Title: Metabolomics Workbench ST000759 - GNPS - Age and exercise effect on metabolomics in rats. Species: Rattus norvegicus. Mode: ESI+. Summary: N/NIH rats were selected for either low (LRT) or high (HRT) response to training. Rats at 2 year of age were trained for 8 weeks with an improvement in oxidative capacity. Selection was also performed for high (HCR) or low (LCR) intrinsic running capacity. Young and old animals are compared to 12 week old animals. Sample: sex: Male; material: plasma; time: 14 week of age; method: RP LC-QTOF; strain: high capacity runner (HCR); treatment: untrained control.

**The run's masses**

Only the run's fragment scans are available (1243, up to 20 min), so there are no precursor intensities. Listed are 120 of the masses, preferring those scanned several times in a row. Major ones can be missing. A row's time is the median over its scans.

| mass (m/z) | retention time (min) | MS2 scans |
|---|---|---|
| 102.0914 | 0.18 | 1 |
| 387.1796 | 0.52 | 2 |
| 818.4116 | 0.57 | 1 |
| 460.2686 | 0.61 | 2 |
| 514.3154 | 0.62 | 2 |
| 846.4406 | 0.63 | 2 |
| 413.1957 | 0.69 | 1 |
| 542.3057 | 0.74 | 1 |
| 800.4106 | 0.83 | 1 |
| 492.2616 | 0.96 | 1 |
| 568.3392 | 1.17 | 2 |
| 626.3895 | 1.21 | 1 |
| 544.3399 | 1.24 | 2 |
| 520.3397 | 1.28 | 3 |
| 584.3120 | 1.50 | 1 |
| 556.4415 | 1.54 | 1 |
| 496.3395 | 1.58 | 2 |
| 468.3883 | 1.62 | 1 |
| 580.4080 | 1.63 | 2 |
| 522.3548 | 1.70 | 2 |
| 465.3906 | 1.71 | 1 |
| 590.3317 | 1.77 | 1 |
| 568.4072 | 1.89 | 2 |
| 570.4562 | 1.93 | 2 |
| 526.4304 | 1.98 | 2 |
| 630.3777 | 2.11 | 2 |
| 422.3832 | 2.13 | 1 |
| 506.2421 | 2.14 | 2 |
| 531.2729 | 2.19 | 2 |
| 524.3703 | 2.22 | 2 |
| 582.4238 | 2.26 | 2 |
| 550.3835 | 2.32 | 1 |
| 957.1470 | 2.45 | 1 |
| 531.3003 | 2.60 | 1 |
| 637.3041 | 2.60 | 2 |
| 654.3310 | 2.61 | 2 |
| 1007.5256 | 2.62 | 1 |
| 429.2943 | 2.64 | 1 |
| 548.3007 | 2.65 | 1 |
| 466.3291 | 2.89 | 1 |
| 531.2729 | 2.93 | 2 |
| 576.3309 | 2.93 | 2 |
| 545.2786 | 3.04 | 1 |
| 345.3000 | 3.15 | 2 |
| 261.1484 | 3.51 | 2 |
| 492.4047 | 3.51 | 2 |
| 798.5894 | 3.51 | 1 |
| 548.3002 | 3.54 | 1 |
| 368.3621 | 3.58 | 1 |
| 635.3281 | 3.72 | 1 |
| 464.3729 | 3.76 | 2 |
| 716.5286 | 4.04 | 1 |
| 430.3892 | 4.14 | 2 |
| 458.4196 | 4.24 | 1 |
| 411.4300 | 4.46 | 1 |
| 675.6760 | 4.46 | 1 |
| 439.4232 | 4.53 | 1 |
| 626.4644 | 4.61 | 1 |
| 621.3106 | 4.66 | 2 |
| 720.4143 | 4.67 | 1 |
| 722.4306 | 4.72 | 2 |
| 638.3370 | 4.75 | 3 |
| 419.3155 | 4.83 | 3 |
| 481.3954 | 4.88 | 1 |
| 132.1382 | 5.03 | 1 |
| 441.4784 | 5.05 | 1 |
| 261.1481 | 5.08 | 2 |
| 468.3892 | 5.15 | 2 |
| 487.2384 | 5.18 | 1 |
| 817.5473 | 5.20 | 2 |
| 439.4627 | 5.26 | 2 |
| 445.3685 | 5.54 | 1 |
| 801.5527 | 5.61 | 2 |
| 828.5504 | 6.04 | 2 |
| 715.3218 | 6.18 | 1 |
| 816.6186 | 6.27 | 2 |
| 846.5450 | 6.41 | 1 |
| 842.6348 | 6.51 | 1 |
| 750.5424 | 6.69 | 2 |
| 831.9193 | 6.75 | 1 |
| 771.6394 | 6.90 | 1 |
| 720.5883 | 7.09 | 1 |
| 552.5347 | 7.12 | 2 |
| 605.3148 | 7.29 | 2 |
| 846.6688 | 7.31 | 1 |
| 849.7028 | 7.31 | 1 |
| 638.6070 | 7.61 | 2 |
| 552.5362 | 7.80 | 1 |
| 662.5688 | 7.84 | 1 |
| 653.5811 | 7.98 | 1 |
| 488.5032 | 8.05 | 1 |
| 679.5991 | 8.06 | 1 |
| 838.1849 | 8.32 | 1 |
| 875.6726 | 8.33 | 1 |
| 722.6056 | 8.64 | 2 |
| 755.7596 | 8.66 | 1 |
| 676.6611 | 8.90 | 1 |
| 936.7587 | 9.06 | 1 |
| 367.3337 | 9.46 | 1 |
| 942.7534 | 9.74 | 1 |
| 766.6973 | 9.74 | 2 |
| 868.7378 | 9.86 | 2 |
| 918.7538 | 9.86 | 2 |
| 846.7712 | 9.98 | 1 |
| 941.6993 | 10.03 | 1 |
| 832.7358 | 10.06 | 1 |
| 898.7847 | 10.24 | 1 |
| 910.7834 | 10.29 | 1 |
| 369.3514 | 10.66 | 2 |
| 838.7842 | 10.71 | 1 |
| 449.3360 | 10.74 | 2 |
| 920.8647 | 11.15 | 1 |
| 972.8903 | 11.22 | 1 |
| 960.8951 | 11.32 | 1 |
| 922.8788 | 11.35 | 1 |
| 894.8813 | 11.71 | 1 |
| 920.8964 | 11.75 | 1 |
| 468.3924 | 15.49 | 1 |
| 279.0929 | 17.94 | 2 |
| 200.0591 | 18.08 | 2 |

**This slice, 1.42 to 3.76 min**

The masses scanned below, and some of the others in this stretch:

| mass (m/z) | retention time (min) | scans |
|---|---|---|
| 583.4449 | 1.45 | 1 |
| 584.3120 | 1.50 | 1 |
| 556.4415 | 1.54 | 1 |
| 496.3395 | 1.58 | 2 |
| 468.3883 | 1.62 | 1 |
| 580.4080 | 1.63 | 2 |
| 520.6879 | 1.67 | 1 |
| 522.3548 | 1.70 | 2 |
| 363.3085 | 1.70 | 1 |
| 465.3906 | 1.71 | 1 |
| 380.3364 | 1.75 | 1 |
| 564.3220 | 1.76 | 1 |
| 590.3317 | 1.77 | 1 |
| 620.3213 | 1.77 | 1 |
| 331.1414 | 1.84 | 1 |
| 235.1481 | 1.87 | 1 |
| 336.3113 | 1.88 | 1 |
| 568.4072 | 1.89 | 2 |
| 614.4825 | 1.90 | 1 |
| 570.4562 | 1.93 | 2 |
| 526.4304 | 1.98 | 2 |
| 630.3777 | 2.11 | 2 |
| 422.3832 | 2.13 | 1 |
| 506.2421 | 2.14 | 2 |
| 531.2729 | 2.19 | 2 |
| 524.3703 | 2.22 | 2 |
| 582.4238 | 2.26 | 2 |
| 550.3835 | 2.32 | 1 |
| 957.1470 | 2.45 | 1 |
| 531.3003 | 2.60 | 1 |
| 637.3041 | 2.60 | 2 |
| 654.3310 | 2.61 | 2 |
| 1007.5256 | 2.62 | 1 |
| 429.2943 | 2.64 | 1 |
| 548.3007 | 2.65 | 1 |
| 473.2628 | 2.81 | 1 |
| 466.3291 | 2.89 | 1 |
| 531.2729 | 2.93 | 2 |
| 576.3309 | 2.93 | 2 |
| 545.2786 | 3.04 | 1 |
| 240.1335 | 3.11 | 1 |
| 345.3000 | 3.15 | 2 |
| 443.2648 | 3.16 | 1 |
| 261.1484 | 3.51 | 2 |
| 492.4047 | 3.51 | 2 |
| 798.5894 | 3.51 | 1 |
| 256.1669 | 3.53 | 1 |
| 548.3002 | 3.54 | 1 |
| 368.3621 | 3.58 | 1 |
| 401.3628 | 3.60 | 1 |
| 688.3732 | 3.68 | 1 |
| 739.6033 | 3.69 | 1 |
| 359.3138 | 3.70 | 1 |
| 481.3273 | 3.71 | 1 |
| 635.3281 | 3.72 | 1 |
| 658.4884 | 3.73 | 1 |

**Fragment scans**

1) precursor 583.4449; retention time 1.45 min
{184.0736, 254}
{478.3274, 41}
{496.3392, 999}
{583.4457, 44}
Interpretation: Candidate ion formulas, none certain: C29H64N2O7P+ 0.12.

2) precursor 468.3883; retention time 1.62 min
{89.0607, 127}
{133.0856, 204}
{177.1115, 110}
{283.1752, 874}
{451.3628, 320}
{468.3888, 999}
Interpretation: Tentatively Hexaethylene glycol monododecyl ether, CCCCCCCCCCCCOCCOCCOCCOCCOCCOCCO or a related isomer (C24H50O7, [M+NH4]+). Estimated probability 0.51. Class: Organooxygen compounds.
Assigned peaks:
283.1752 = C12H27O7+
451.3628 = C24H51O7+ loss of NH3
468.3888 = C24H54NO7+ (precursor)
Ranked candidates for C24H50O7 [M+NH4]+:
0.27 Hexaethylene glycol monododecyl ether, CCCCCCCCCCCCOCCOCCOCCOCCOCCOCCO
0.04 CCCCCCCCCCC(C)OCCOCCOCCOCCOCCOCCO (in silico)
0.03 CCCCCCCC(CCCC)OCCOCCOCCOCCOCCOCCO
0.66 not listed

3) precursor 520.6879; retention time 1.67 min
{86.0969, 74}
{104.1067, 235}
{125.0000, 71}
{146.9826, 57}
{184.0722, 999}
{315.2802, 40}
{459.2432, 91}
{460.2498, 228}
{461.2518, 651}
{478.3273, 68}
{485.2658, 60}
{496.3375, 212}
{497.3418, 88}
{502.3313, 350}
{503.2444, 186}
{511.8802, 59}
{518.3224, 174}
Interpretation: Small ions: 104.1067 C5H14NO+, 86.0969 C5H12N+.

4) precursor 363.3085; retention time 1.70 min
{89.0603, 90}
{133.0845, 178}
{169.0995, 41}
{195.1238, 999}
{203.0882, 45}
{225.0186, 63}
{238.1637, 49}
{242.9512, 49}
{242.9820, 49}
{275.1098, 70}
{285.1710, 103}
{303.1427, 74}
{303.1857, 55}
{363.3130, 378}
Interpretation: Tentatively 3,6,9,12-Tetraoxatetracosan-1-ol, CCCCCCCCCCCCOCCOCCOCCOCCO or a related isomer (C20H42O5, [M+H]+). Estimated probability 0.67. Class: Organooxygen compounds. This scan alone may not settle the call.
Assigned peaks:
195.1238 = C8H19O5+
363.3130 = C20H43O5+ (precursor)
Ranked candidates for C20H42O5 [M+H]+:
0.36 3,6,9,12-Tetraoxatetracosan-1-ol, CCCCCCCCCCCCOCCOCCOCCOCCO
0.64 not listed

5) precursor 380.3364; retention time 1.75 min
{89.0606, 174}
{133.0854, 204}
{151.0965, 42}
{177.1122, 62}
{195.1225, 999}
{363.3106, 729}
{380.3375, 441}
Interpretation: Appears at about the same time as scan 4, and together they fit one molecule, C20H42O5, as [M+H]+ there and [M+NH4]+ here. Likely 3,6,9,12-Tetraoxatetracosan-1-ol, CCCCCCCCCCCCOCCOCCOCCOCCO or a close isomer (C20H42O5, [M+NH4]+). Estimated probability 0.79. Class: Organooxygen compounds.
Assigned peaks:
151.0965 = C6H15O4+
195.1225 = C8H19O5+
363.3106 = C20H43O5+ loss of NH3
380.3375 = C20H46NO5+ (precursor)

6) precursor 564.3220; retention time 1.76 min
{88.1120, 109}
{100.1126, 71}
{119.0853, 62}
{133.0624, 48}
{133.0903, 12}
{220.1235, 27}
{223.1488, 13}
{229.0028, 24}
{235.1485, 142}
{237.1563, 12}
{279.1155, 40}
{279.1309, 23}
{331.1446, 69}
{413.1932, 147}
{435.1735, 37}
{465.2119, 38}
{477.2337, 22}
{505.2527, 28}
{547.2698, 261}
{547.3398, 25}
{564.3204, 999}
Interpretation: Small ions: 119.0853 C9H11+, 100.1126 C6H14N+, 88.1120 C5H14N+.

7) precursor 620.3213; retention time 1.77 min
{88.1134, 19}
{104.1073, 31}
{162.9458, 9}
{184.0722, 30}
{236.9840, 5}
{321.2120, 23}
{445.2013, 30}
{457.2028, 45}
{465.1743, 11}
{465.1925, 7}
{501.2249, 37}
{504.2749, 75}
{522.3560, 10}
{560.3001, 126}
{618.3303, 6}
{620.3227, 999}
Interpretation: Losses from the precursor: C2H4O2 to 560.3001. Small ions: 104.1073 C5H14NO+.

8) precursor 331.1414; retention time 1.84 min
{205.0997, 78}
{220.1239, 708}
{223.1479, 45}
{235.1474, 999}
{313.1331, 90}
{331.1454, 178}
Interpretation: Candidate ion formulas, none certain: C19H20N2NaO2+ 0.13.

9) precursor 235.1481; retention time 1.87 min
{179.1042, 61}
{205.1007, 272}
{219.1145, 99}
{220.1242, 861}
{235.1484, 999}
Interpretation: Tentative composition C18H19+. Estimated probability 0.70.
Assigned peaks:
205.1007 = C16H13+ loss of C2H6
220.1242 = C17H16+•
235.1484 = C18H19+ (precursor)

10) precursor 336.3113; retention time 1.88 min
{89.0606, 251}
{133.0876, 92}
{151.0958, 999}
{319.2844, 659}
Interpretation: Losses from the precursor: NH3 to 319.2844. Small ions: 89.0606 C4H9O2+.

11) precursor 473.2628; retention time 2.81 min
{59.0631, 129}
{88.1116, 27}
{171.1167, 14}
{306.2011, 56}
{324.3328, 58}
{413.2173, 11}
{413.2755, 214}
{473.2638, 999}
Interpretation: Small ions: 171.1167 C13H15+, 88.1116 C5H14N+.

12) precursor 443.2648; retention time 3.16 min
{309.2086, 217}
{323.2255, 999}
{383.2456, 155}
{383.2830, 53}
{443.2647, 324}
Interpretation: Losses from the precursor: C2H4O2 to 383.2456. Candidate ion formulas, none certain: C24H35N4O4+ 0.09.

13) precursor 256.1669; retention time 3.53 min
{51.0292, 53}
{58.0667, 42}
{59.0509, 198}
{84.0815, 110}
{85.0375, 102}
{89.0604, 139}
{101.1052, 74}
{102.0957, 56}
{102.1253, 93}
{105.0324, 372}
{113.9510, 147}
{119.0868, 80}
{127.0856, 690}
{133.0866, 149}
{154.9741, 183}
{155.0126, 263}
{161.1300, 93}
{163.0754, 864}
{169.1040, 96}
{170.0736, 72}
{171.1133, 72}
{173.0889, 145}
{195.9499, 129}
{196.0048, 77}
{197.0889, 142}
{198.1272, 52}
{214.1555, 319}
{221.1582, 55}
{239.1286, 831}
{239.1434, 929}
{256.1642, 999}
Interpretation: Tentative composition C12H22N3O3+. This scan alone may not settle the call.

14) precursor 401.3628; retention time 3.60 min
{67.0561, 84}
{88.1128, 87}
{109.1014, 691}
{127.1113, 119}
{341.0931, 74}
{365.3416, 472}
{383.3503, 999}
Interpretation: C24H49O4+; most likely C24H48O4 as [M+H]+. No structure assigned. Estimated probability 0.99.
Assigned peaks:
109.1014 = C8H13+
127.1113 = C8H15O+
365.3416 = C24H45O2+ loss of 2 H2O
383.3503 = C24H47O3+ loss of H2O

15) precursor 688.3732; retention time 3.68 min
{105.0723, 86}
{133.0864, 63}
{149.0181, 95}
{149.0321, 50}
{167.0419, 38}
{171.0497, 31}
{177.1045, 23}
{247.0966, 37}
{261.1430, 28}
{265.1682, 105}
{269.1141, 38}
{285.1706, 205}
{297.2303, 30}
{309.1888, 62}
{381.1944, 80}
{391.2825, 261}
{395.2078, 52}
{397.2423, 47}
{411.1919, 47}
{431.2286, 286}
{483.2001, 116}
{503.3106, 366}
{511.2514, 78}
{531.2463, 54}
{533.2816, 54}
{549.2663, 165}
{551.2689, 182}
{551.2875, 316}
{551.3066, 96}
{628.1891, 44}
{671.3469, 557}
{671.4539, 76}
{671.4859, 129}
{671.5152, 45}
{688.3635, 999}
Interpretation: Losses from the precursor: NH3 to 671.3469. Small ions: 133.0864 C6H13O3+.

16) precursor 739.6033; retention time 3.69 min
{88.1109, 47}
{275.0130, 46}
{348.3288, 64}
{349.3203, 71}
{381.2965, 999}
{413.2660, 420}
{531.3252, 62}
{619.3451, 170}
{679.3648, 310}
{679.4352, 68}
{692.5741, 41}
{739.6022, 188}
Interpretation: Tentative composition C42H84NaO8+. This scan alone may not settle the call. Estimated probability 0.83.
Assigned peaks:
381.2965 = C21H42NaO4+
739.6022 = C42H84NaO8+ (precursor)

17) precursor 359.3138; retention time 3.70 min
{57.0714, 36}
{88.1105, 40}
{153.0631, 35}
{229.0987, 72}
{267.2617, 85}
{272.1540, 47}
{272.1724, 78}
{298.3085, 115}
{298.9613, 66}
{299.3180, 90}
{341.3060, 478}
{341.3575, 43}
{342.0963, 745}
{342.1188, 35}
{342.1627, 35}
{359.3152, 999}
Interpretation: Ion formula C21H43O4+; adduct and structure open. This scan alone may not settle the call.

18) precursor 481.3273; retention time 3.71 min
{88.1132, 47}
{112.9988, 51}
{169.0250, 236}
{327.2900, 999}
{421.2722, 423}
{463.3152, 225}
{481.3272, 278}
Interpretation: Candidate ion formulas, none certain: C26H45N2O6+ 0.85. Top candidate: [M+H]+ of C26H44N2O6. Under C26H45N2O6+: fragment formulas: 463.3152 C26H43N2O5+, 327.2900 C20H39O3+, 169.0250 C6H5N2O4+, 112.9988 C3HN2O3+.

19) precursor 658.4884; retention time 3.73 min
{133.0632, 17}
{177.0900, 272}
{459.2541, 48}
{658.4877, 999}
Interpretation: No confident match or formula.

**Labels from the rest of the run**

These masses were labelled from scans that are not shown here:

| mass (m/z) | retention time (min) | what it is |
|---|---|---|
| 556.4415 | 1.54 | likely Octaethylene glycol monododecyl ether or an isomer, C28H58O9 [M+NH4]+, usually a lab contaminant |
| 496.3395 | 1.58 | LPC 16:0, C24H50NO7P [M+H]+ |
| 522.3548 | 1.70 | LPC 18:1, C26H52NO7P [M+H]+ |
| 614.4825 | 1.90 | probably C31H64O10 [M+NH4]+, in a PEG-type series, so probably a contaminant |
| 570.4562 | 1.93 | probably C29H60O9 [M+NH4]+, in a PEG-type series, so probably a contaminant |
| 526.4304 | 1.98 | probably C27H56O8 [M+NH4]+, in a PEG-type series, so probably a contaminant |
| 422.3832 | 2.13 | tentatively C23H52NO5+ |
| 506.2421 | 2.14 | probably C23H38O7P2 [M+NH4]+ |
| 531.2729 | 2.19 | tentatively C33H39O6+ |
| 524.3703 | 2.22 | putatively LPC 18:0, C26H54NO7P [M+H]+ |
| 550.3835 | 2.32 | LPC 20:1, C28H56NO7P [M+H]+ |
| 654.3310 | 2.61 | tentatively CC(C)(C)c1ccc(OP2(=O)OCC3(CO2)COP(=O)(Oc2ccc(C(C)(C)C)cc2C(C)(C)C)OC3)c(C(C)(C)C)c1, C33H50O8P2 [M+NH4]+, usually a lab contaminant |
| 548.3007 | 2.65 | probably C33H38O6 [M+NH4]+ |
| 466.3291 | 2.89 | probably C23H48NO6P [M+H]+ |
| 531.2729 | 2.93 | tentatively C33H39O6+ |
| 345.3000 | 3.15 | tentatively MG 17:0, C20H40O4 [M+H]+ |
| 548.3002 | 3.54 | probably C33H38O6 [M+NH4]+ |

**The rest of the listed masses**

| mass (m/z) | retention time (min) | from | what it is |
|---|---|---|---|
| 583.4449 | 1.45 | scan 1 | unlabelled |
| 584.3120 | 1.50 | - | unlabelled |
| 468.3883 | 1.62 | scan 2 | tentatively Hexaethylene glycol monododecyl ether or an isomer, C24H50O7 [M+NH4]+, usually a lab contaminant |
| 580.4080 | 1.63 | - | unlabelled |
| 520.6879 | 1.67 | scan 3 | unlabelled |
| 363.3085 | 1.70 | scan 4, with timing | probably [M+H]+ of the molecule that gives 380.3364 (likely 3,6,9,12-Tetraoxatetracosan-1-ol or an isomer), usually a lab contaminant |
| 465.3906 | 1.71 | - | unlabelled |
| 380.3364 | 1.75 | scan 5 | likely 3,6,9,12-Tetraoxatetracosan-1-ol or an isomer, C20H42O5 [M+NH4]+, usually a lab contaminant |
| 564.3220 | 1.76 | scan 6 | unlabelled |
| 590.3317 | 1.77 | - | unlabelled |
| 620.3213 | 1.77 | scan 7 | unlabelled |
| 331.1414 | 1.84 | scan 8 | unlabelled |
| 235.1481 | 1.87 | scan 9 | tentatively C18H19+ |
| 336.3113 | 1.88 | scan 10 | unlabelled |
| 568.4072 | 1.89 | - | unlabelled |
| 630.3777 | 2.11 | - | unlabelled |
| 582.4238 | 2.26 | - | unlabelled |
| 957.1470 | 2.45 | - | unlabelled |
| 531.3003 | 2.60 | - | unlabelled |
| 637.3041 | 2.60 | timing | probably [M+H]+ of the molecule that gives 654.3310 (C33H50O8P2), usually a lab contaminant |
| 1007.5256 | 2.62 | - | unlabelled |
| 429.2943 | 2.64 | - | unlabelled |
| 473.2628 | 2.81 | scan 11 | unlabelled |
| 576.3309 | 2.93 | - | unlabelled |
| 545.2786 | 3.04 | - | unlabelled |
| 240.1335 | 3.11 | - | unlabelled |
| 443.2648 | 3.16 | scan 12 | unlabelled |
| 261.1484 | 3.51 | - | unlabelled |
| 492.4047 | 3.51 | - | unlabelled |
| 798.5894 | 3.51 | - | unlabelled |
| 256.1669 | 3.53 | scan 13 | tentatively C12H22N3O3+ |
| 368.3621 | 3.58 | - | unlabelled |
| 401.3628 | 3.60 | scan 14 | probably C24H48O4 [M+H]+ |
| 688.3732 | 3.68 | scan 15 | unlabelled |
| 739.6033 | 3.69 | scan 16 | tentatively C42H84NaO8+ |
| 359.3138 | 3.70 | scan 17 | probably C21H43O4+ |
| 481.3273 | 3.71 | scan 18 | unlabelled |
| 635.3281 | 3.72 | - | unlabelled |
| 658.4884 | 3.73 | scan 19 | unlabelled |

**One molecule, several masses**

- At 1.75 min, 2 masses probably come from one molecule, likely 3,6,9,12-Tetraoxatetracosan-1-ol or an isomer (C20H42O5), usually a lab contaminant: 380.3364 [M+NH4]+ and 363.3085 [M+H]+.
- At 2.61 min, 2 masses probably come from one molecule, tentatively CC(C)(C)c1ccc(OP2(=O)OCC3(CO2)COP(=O)(Oc2ccc(C(C)(C)C)cc2C(C)(C)C)OC3)c(C(C)(C)C)c1 (C33H50O8P2), usually a lab contaminant: 654.3310 [M+NH4]+ and 637.3041 [M+H]+.